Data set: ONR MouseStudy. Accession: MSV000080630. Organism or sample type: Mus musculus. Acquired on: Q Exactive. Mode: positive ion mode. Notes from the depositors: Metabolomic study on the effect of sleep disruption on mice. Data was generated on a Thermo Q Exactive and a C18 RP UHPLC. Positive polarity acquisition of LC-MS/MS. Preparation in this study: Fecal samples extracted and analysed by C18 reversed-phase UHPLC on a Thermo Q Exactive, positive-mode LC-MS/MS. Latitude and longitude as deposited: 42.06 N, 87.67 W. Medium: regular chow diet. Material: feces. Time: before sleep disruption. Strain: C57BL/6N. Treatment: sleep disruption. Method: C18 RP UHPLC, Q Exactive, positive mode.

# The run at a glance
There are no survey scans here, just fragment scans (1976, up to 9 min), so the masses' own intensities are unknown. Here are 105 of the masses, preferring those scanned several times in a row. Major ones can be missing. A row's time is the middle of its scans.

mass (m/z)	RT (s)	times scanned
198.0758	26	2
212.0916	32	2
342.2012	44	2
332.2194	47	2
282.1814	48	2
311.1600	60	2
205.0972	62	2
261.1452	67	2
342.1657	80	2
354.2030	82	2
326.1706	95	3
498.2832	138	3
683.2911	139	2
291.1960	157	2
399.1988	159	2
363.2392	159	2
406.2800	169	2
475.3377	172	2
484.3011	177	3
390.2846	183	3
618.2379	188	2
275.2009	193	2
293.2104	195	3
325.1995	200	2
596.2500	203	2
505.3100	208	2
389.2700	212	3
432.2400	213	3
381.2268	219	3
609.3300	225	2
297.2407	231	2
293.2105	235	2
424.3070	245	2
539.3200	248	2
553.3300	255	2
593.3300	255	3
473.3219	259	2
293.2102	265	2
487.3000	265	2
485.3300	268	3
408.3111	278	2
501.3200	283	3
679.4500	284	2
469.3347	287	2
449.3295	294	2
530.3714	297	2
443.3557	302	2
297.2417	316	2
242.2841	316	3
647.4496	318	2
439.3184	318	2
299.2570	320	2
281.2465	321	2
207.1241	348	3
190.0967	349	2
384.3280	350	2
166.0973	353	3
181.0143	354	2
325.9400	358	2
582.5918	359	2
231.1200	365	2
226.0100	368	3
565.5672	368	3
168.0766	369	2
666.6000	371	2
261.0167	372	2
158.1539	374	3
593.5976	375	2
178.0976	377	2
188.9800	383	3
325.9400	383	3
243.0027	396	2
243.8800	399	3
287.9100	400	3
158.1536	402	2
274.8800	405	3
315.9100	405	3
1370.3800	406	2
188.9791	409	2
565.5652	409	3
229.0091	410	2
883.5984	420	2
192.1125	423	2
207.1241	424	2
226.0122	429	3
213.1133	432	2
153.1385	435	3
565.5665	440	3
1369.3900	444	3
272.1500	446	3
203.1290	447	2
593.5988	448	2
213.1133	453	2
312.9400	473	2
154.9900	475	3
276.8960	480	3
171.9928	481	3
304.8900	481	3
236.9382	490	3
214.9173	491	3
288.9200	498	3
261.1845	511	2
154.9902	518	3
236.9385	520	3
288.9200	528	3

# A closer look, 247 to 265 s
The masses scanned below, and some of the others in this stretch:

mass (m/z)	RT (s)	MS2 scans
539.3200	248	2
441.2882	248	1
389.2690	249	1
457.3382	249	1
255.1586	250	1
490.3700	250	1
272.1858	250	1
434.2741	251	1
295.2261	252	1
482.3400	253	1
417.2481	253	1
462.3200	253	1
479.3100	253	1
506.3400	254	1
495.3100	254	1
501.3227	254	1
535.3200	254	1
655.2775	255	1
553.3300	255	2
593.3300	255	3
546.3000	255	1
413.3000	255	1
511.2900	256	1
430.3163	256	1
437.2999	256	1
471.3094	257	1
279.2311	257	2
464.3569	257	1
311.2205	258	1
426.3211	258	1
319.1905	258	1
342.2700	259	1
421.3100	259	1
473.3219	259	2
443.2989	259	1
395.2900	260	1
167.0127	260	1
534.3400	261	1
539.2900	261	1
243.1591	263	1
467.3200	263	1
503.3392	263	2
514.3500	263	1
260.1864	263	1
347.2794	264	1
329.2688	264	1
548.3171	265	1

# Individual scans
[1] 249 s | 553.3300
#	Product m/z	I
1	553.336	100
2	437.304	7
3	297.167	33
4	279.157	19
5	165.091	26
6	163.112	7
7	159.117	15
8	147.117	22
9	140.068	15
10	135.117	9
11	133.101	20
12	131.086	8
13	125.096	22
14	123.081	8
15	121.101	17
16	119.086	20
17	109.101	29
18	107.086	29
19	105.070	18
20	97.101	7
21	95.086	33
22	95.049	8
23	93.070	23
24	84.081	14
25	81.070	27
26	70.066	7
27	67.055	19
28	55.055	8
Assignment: Fragments with one fitting formula: 159.117 C12H15+, 147.117 C11H15+, 135.117 C10H15+, 131.086 C10H11+, 119.086 C9H11+, 109.101 C8H13+, 107.086 C8H11+, 105.070 C8H9+, 97.101 C7H13+, 95.086 C7H11+, 93.070 C7H9+, 84.081 C5H10N+, 81.070 C6H9+, 70.066 C4H8N+, 67.055 C5H7+, 55.055 C4H7+. Possible markers: 84.081 (lysine or pipecolate immonium), 70.066 (proline immonium). No formula scored well. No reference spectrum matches.

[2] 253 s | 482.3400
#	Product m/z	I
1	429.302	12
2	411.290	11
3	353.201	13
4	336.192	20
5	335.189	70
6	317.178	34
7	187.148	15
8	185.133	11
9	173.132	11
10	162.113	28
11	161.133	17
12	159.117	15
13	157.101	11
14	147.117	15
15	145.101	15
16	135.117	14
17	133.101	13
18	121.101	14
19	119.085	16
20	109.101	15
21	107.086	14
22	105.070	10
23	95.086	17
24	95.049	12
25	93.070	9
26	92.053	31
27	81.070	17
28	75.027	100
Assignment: Fragments with one fitting formula: 173.132 C13H17+, 161.133 C12H17+, 159.117 C12H15+, 157.101 C12H13+, 147.117 C11H15+, 145.101 C11H13+, 135.117 C10H15+, 119.085 C9H11+, 109.101 C8H13+, 107.086 C8H11+, 105.070 C8H9+, 95.086 C7H11+, 93.070 C7H9+, 81.070 C6H9+. No formula scored well. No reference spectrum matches.

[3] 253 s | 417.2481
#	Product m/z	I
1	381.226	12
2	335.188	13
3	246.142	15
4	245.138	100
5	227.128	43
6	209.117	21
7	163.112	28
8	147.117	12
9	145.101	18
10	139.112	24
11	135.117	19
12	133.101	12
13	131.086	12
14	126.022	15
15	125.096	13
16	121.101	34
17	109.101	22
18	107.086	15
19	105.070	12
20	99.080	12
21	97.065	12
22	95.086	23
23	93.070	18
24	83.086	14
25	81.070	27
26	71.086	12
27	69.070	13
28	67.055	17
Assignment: Ion C21H37O8+, likely [M+H]+ of C21H36O8; structure open.
Structure candidates for C21H36O8 [M+H]+, most likely first: 4-O-Methylbotcinolide, CCCCC(O)C=CC(=O)OC1C(C)OC(=O)C(C)C(O)C(C)(OC)C(O)C1C: 0.13 | CCCCC(O)C=CC(=O)OC1C(C)OC(C)(C(O)C(C)C(=O)OC)C(O)C1C: 0.07 | CCCCCC(O)C=CC(=O)OC1C(C)OC(C)(C(O)C(C)C(=O)O)C(O)C1C (in silico): 0.04 | something else: 0.76
Peak assignments: 381.226 = C21H33O6+ (loss of 2 H2O) | 245.138 = C12H21O5+ (loss of C9H16O3) | 227.128 = C12H19O4+ (loss of C9H18O4) | 209.117 = C12H17O3+ | 163.112 = C11H15O+ | 147.117 = C11H15+ | 145.101 = C11H13+ | 139.112 = C9H15O+ | 135.117 = C10H15+ | 131.086 = C10H11+ | 125.096 = C8H13O+ | 109.101 = C8H13+ | 107.086 = C8H11+ | 105.070 = C8H9+ | 99.080 = C6H11O+ | 97.065 = C6H9O+ | 95.086 = C7H11+ | 93.070 = C7H9+ | 83.086 = C6H11+ | 81.070 = C6H9+ | 71.086 = C5H11+ | 69.070 = C5H9+ | 67.055 = C5H7+

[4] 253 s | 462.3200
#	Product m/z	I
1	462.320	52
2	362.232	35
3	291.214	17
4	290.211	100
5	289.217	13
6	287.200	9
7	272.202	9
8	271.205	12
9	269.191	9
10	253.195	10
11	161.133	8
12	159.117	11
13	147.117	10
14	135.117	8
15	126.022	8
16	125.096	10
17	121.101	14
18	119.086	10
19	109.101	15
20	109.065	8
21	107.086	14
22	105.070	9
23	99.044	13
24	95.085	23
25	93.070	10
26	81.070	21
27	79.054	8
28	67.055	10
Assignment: Best ion formula, uncertain: C27H44NO5+.
Peak assignments: 462.320 = C27H44NO5+ (precursor) | 362.232 = C21H32NO4+ (loss of C6H12O) | 290.211 = C18H28NO2+ (loss of C9H16O3) | 289.217 = C19H29O2+ (loss of C8H15NO3) | 287.200 = C19H27O2+ (loss of C8H17NO3) | 272.202 = C18H26NO+ (loss of C9H18O4) | 271.205 = C19H27O+ (loss of C8H17NO4) | 269.191 = C19H25O+ (loss of C8H19NO4) | 253.195 = C19H25+ | 161.133 = C12H17+ | 159.117 = C12H15+ | 147.117 = C11H15+ | 135.117 = C10H15+ | 125.096 = C8H13O+ | 119.086 = C9H11+ | 109.101 = C8H13+ | 109.065 = C7H9O+ | 107.086 = C8H11+ | 105.070 = C8H9+ | 99.044 = C5H7O2+ | 95.085 = C7H11+ | 93.070 = C7H9+ | 81.070 = C6H9+ | 79.054 = C6H7+ | 67.055 = C5H7+

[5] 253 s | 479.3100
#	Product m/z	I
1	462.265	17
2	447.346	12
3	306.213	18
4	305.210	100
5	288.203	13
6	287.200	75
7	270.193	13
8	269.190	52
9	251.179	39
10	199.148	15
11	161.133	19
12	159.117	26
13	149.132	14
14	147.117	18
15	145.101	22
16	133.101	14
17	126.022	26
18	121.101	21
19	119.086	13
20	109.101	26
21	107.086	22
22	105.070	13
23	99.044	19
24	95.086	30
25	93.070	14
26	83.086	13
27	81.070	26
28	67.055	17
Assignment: Best ion formula, uncertain: C29H44NaO4+. This ion alone may not settle the call.
Peak assignments: 269.190 = C19H25O+ | 251.179 = C19H23+ | 199.148 = C15H19+ | 161.133 = C12H17+ | 159.117 = C12H15+ | 149.132 = C11H17+ | 147.117 = C11H15+ | 145.101 = C11H13+ | 119.086 = C9H11+ | 109.101 = C8H13+ | 107.086 = C8H11+ | 105.070 = C8H9+ | 99.044 = C5H7O2+ | 95.086 = C7H11+ | 93.070 = C7H9+ | 83.086 = C6H11+ | 81.070 = C6H9+ | 67.055 = C5H7+

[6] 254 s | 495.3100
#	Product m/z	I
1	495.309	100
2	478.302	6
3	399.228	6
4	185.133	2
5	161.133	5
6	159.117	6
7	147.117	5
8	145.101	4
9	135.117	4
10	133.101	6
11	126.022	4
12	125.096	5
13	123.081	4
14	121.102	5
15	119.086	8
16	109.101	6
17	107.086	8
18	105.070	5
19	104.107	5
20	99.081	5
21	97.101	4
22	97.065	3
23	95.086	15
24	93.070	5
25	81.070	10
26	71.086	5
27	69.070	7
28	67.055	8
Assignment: Fragments with one fitting formula: 161.133 C12H17+, 159.117 C12H15+, 147.117 C11H15+, 145.101 C11H13+, 135.117 C10H15+, 119.086 C9H11+, 109.101 C8H13+, 107.086 C8H11+, 105.070 C8H9+, 104.107 C5H14NO+, 97.101 C7H13+, 95.086 C7H11+, 93.070 C7H9+, 81.070 C6H9+, 71.086 C5H11+, 69.070 C5H9+, 67.055 C5H7+. Possible markers: 104.107 (choline). No formula scored well. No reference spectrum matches.

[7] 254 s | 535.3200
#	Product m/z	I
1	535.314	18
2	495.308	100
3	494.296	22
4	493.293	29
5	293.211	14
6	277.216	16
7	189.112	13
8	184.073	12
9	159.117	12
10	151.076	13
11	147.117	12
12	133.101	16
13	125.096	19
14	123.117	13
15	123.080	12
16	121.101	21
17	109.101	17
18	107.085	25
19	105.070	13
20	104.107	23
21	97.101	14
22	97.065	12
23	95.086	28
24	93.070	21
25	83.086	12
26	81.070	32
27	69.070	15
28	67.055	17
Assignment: Fragments with one fitting formula: 159.117 C12H15+, 147.117 C11H15+, 123.117 C9H15+, 109.101 C8H13+, 107.085 C8H11+, 105.070 C8H9+, 104.107 C5H14NO+, 97.101 C7H13+, 95.086 C7H11+, 93.070 C7H9+, 83.086 C6H11+, 81.070 C6H9+, 69.070 C5H9+, 67.055 C5H7+. Possible markers: 104.107 (choline). No formula scored well. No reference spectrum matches.

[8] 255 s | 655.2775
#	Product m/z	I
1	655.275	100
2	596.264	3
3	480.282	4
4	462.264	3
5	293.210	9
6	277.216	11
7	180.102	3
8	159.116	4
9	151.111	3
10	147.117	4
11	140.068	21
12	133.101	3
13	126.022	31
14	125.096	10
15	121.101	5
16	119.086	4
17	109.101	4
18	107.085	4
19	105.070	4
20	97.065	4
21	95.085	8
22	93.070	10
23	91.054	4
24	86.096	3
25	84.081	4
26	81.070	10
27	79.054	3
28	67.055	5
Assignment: Fragments with one fitting formula: 159.116 C12H15+, 147.117 C11H15+, 119.086 C9H11+, 109.101 C8H13+, 107.085 C8H11+, 105.070 C8H9+, 95.085 C7H11+, 93.070 C7H9+, 91.054 C7H7+, 86.096 C5H12N+, 84.081 C5H10N+, 81.070 C6H9+, 79.054 C6H7+, 67.055 C5H7+. No formula scored well. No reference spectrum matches.

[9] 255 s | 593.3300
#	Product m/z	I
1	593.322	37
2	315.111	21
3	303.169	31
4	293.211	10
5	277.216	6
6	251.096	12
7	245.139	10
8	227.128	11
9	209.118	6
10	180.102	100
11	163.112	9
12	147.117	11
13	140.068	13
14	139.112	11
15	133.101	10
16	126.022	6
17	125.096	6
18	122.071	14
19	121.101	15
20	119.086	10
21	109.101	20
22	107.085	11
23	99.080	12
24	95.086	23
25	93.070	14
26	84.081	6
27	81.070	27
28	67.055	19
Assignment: Best ion formula, uncertain: C33H45N4O6+. Likely class: Tetrapyrroles and derivatives.
Peak assignments: 315.111 = C20H15N2O2+ | 303.169 = C17H23N2O3+ | 293.211 = C18H29O3+ | 277.216 = C18H29O2+ | 209.118 = C12H17O3+ | 180.102 = C10H14NO2+ | 163.112 = C11H15O+ | 147.117 = C11H15+ | 140.068 = C5H8N4O+• | 139.112 = C9H15O+ | 125.096 = C8H13O+ | 122.071 = C6H8N3+ | 119.086 = C9H11+ | 109.101 = C8H13+ | 107.085 = C8H11+ | 99.080 = C6H11O+ | 95.086 = C7H11+ | 93.070 = C7H9+ | 84.081 = C5H10N+ | 81.070 = C6H9+ | 67.055 = C5H7+

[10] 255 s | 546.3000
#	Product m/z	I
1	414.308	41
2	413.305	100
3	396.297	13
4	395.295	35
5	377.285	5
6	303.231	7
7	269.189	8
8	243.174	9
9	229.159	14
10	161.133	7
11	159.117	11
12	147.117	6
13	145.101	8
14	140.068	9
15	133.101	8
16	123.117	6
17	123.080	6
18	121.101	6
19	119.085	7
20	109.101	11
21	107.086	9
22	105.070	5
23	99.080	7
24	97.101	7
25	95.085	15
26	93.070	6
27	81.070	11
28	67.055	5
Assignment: Fragments with one fitting formula: 161.133 C12H17+, 159.117 C12H15+, 147.117 C11H15+, 145.101 C11H13+, 123.117 C9H15+, 119.085 C9H11+, 109.101 C8H13+, 107.086 C8H11+, 105.070 C8H9+, 97.101 C7H13+, 95.085 C7H11+, 93.070 C7H9+, 81.070 C6H9+, 67.055 C5H7+. No formula scored well. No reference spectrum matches.

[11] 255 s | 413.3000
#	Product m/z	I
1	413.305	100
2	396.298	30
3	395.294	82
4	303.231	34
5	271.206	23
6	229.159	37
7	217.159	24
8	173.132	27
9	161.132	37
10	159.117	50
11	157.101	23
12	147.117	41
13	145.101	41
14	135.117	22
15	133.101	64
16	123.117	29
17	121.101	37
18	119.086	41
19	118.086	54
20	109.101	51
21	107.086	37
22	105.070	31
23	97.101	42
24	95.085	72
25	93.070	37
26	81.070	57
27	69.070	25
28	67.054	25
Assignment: Fragments with one fitting formula: 173.132 C13H17+, 161.132 C12H17+, 159.117 C12H15+, 157.101 C12H13+, 147.117 C11H15+, 145.101 C11H13+, 135.117 C10H15+, 123.117 C9H15+, 119.086 C9H11+, 118.086 C5H12NO2+, 109.101 C8H13+, 107.086 C8H11+, 105.070 C8H9+, 97.101 C7H13+, 95.085 C7H11+, 93.070 C7H9+, 81.070 C6H9+, 69.070 C5H9+, 67.054 C5H7+. No formula scored well. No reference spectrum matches.

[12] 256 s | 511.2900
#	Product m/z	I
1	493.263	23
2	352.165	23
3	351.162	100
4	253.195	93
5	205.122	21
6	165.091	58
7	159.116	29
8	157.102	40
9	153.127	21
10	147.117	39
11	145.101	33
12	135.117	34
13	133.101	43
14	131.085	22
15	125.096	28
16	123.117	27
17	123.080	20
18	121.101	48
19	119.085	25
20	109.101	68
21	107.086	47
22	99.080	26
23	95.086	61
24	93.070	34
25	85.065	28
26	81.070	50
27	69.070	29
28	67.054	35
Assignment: Fragments with one fitting formula: 159.116 C12H15+, 157.102 C12H13+, 147.117 C11H15+, 145.101 C11H13+, 135.117 C10H15+, 131.085 C10H11+, 123.117 C9H15+, 119.085 C9H11+, 109.101 C8H13+, 107.086 C8H11+, 95.086 C7H11+, 93.070 C7H9+, 81.070 C6H9+, 69.070 C5H9+, 67.054 C5H7+. No formula scored well. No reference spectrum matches.

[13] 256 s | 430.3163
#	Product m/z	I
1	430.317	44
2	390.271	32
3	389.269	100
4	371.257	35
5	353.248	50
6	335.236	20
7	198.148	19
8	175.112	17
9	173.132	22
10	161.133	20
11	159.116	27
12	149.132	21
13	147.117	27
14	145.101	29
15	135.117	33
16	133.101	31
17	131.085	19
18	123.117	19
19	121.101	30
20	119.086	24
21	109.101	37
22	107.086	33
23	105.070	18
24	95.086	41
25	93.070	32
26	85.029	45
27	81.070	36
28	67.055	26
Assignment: Level 3: CAR 16:1;O2 | C23H43NO6 | [M+H]+.
Peak assignments: 430.317 = C23H44NO6+ (precursor) | 198.148 = C11H20NO2+ | 175.112 = C12H15O+ | 173.132 = C13H17+ | 161.133 = C12H17+ | 159.116 = C12H15+ | 149.132 = C11H17+ | 147.117 = C11H15+ | 145.101 = C11H13+ | 135.117 = C10H15+ | 131.085 = C10H11+ | 123.117 = C9H15+ | 119.086 = C9H11+ | 109.101 = C8H13+ | 107.086 = C8H11+ | 105.070 = C8H9+ | 95.086 = C7H11+ | 93.070 = C7H9+ | 85.029 = C4H5O2+ | 81.070 = C6H9+ | 67.055 = C5H7+

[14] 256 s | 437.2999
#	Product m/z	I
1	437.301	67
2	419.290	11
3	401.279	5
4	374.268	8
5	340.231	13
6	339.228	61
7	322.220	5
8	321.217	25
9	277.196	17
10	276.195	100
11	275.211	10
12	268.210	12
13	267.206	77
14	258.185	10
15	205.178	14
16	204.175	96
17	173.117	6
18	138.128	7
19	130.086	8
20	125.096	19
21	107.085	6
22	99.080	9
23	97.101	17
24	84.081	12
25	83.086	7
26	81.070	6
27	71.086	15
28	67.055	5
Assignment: Best ion formula, uncertain: C24H41N2O5+.
Peak assignments: 437.301 = C24H41N2O5+ (precursor) | 419.290 = C24H39N2O4+ (loss of H2O) | 401.279 = C24H37N2O3+ (loss of 2 H2O) | 374.268 = C23H36NO3+ (loss of CH5NO2) | 339.228 = C18H31N2O4+ (loss of C6H10O) | 321.217 = C18H29N2O3+ (loss of C6H12O2) | 276.195 = C17H26NO2+ (loss of C7H15NO3) | 275.211 = C17H27N2O+ (loss of C7H14O4) | 267.206 = C15H27N2O2+ (loss of C9H14O3) | 258.185 = C17H24NO+ (loss of C7H17NO4) | 204.175 = C14H22N+ | 173.117 = C9H17O3+ | 138.128 = C9H16N+ | 130.086 = C6H12NO2+ | 125.096 = C8H13O+ | 107.085 = C8H11+ | 99.080 = C6H11O+ | 97.101 = C7H13+ | 84.081 = C5H10N+ | 83.086 = C6H11+ | 81.070 = C6H9+ | 71.086 = C5H11+ | 67.055 = C5H7+

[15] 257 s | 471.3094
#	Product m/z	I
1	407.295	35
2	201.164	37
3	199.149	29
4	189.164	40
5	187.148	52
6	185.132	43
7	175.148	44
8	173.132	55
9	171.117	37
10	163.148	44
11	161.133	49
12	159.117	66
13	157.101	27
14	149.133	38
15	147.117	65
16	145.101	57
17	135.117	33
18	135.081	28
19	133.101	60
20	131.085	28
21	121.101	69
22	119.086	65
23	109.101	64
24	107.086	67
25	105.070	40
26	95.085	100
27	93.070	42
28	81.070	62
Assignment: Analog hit: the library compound | CC1(C(=O)O)CCC2(C)CCC3(C)C(=C2C1)CC(=O)C1C2(C)CCC(=O)C(C)(C)C2CCC13C | [M+H]+ | delta +1.9793 | +O -CH2. So [M+H]+ of C29H42O5. The scaffold is a hypothesis.
Peak assignments: 199.149 = C15H19+ | 189.164 = C14H21+ | 187.148 = C14H19+ | 175.148 = C13H19+ | 173.132 = C13H17+ | 171.117 = C13H15+ | 163.148 = C12H19+ | 161.133 = C12H17+ | 159.117 = C12H15+ | 157.101 = C12H13+ | 149.133 = C11H17+ | 147.117 = C11H15+ | 145.101 = C11H13+ | 135.117 = C10H15+ | 135.081 = C9H11O+ | 131.085 = C10H11+ | 119.086 = C9H11+ | 109.101 = C8H13+ | 107.086 = C8H11+ | 105.070 = C8H9+ | 95.085 = C7H11+ | 93.070 = C7H9+ | 81.070 = C6H9+

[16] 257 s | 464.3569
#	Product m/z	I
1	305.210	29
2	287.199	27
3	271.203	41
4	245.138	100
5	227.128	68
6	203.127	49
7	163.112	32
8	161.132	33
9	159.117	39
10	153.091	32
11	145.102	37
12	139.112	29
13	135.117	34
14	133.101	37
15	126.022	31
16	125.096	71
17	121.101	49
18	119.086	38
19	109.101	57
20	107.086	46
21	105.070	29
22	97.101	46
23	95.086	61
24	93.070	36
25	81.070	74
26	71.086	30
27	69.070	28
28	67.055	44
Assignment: Best ion formula, uncertain: C24H50NO7+. The call may need more than this one scan.
Peak assignments: 245.138 = C12H21O5+ | 227.128 = C12H19O4+ | 203.127 = C10H19O4+ | 163.112 = C11H15O+ | 161.132 = C12H17+ | 159.117 = C12H15+ | 153.091 = C9H13O2+ | 145.102 = C11H13+ | 139.112 = C9H15O+ | 135.117 = C10H15+ | 125.096 = C8H13O+ | 119.086 = C9H11+ | 109.101 = C8H13+ | 107.086 = C8H11+ | 105.070 = C8H9+ | 97.101 = C7H13+ | 95.086 = C7H11+ | 93.070 = C7H9+ | 81.070 = C6H9+ | 71.086 = C5H11+ | 69.070 = C5H9+ | 67.055 = C5H7+

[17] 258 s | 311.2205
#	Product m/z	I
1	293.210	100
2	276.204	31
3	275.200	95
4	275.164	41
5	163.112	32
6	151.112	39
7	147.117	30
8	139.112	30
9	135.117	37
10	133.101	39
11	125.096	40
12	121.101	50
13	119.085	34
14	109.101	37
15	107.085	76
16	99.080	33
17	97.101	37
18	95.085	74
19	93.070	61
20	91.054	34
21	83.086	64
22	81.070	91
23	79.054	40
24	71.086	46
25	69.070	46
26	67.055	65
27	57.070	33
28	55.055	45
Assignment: The ion is C18H31O4+.
Peak assignments: 293.210 = C18H29O3+ (loss of H2O) | 275.200 = C18H27O2+ (loss of 2 H2O) | 163.112 = C11H15O+ (loss of C7H16O3) | 151.112 = C10H15O+ (loss of C8H16O3) | 147.117 = C11H15+ (loss of C7H16O4) | 139.112 = C9H15O+ (loss of C9H16O3) | 135.117 = C10H15+ (loss of C8H16O4) | 125.096 = C8H13O+ (loss of C10H18O3) | 119.085 = C9H11+ (loss of C9H20O4) | 109.101 = C8H13+ | 107.085 = C8H11+ | 99.080 = C6H11O+ | 97.101 = C7H13+ | 95.085 = C7H11+ | 93.070 = C7H9+ | 91.054 = C7H7+ | 83.086 = C6H11+ | 81.070 = C6H9+ | 79.054 = C6H7+ | 71.086 = C5H11+ | 69.070 = C5H9+ | 67.055 = C5H7+ | 57.070 = C4H9+ | 55.055 = C4H7+

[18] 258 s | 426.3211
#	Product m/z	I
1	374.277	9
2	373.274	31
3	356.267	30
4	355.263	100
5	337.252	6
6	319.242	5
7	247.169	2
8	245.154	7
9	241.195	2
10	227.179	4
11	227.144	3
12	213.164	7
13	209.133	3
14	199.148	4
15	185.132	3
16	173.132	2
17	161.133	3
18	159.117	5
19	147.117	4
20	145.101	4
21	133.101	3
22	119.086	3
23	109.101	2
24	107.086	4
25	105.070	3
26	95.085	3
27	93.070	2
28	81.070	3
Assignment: C24H40O5, seen as [M+NH4]+. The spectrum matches cholic acid, CC(CCC(=O)O)C1CCC2C3C(O)CC4CC(O)CCC4(C)C3CC(O)C12C (MSI level 2).
Peak assignments: 373.274 = C24H37O3+ (loss of 2 H2O + NH3) | 355.263 = C24H35O2+ | 337.252 = C24H33O+ | 227.179 = C17H23+ | 227.144 = C16H19O+ | 213.164 = C16H21+ | 209.133 = C16H17+ | 199.148 = C15H19+ | 185.132 = C14H17+ | 173.132 = C13H17+ | 161.133 = C12H17+ | 159.117 = C12H15+ | 147.117 = C11H15+ | 145.101 = C11H13+ | 119.086 = C9H11+ | 107.086 = C8H11+ | 105.070 = C8H9+ | 95.085 = C7H11+ | 93.070 = C7H9+ | 81.070 = C6H9+

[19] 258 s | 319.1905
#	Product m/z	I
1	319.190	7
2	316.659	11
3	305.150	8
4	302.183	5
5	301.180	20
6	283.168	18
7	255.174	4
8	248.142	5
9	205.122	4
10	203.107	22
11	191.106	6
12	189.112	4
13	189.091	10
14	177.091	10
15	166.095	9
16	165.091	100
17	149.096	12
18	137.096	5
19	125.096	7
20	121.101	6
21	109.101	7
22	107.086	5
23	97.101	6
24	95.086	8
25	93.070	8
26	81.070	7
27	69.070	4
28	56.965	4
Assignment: The ion is C19H27O4+.
Peak assignments: 319.190 = C19H27O4+ (precursor) | 301.180 = C19H25O3+ (loss of H2O) | 283.168 = C19H23O2+ (loss of 2 H2O) | 255.174 = C18H23O+ (loss of CH2O2 + H2O) | 205.122 = C13H17O2+ (loss of C6H10O2) | 203.107 = C13H15O2+ (loss of C6H12O2) | 191.106 = C12H15O2+ (loss of C7H12O2) | 189.112 = C9H17O4+ (loss of C10H10) | 189.091 = C12H13O2+ (loss of C7H14O2) | 177.091 = C11H13O2+ (loss of C8H14O2) | 165.091 = C10H13O2+ (loss of C9H14O2) | 149.096 = C10H13O+ (loss of C9H14O3) | 137.096 = C9H13O+ (loss of C10H14O3) | 125.096 = C8H13O+ (loss of C11H14O3) | 109.101 = C8H13+ | 107.086 = C8H11+ | 97.101 = C7H13+ | 95.086 = C7H11+ | 93.070 = C7H9+ | 81.070 = C6H9+

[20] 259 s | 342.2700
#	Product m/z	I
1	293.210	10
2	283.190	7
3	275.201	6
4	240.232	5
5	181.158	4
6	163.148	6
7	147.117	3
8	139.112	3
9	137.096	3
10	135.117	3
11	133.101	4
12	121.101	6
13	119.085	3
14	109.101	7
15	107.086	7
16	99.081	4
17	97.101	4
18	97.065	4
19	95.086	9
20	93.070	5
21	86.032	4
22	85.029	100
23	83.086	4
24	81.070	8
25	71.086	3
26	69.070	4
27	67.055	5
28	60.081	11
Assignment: Fragments with one fitting formula: 109.101 C8H13+, 107.086 C8H11+, 95.086 C7H11+, 85.029 C4H5O2+, 81.070 C6H9+, 60.081 C3H10N+. Possible markers: 85.029 (the acylcarnitine marker). No formula scored well. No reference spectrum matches.

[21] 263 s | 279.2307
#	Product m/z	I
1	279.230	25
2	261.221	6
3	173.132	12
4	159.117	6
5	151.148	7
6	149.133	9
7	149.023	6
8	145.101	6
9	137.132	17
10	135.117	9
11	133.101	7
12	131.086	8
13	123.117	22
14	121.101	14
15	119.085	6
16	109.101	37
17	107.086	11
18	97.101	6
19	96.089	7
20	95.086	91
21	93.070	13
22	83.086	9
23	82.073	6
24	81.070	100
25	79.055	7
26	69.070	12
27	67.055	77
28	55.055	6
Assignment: The ion is C18H31O2+.
Peak assignments: 279.230 = C18H31O2+ (precursor) | 261.221 = C18H29O+ (loss of H2O) | 151.148 = C11H19+ (loss of C7H12O2) | 149.133 = C11H17+ (loss of C7H14O2) | 145.101 = C11H13+ | 137.132 = C10H17+ (loss of C8H14O2) | 135.117 = C10H15+ (loss of C8H16O2) | 131.086 = C10H11+ | 123.117 = C9H15+ (loss of C9H16O2) | 119.085 = C9H11+ (loss of C9H20O2) | 109.101 = C8H13+ (loss of C10H18O2) | 107.086 = C8H11+ (loss of C10H20O2) | 97.101 = C7H13+ (loss of C11H18O2) | 95.086 = C7H11+ (loss of C11H20O2) | 93.070 = C7H9+ (loss of C11H22O2) | 83.086 = C6H11+ (loss of C12H20O2) | 81.070 = C6H9+ (loss of C12H22O2) | 79.055 = C6H7+ | 69.070 = C5H9+ | 67.055 = C5H7+ | 55.055 = C4H7+

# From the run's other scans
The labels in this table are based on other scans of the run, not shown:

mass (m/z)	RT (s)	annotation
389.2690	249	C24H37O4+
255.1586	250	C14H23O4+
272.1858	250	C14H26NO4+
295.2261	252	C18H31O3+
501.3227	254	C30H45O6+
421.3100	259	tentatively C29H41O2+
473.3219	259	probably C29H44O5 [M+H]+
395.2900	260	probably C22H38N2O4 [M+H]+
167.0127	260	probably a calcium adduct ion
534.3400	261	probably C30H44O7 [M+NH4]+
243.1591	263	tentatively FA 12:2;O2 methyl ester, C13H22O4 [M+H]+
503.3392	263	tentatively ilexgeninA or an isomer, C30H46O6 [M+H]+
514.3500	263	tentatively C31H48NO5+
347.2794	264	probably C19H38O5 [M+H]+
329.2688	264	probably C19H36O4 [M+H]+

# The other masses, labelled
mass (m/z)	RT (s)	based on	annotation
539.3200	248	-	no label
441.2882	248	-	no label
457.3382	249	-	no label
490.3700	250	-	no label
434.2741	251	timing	probably [M+NH4]+ of the molecule that gives 417.2481 (C21H36O8)
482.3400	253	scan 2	no label
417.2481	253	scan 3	probably C21H36O8 [M+H]+
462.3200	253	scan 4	tentatively C27H44NO5+
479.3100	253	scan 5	tentatively C29H44NaO4+
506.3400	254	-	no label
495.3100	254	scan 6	no label
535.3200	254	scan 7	no label
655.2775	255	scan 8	no label
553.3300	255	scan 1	no label
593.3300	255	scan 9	tentatively C33H45N4O6+
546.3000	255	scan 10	no label
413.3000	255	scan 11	no label
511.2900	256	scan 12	no label
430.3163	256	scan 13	CAR 16:1;O2, C23H43NO6 [M+H]+
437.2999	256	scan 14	tentatively C24H41N2O5+
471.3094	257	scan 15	probably C29H42O5 [M+H]+
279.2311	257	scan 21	C18H31O2+
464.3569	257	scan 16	tentatively C24H50NO7+
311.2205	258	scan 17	C18H31O4+
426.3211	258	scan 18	putatively cholic acid, C24H40O5 [M+NH4]+
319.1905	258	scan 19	C19H27O4+
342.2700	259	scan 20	no label
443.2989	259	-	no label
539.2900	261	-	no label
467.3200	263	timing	probably [M+H-2H2O]+ of the molecule that gives 503.3392 (tentatively ilexgeninA or an isomer)
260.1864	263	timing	probably [M+NH4]+ of the molecule that gives 243.1591 (tentatively FA 12:2;O2 methyl ester)
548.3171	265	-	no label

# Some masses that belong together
- At 253 s, 2 masses probably come from one molecule, C21H36O8: 417.2481 [M+H]+ and 434.2741 [M+NH4]+.
- At 263 s, 2 masses probably come from one molecule, tentatively FA 12:2;O2 methyl ester (C13H22O4): 243.1591 [M+H]+ and 260.1864 [M+NH4]+.
- At 263 s, 2 masses probably come from one molecule, tentatively ilexgeninA or an isomer (C30H46O6): 503.3392 [M+H]+ and 467.3200 [M+H-2H2O]+.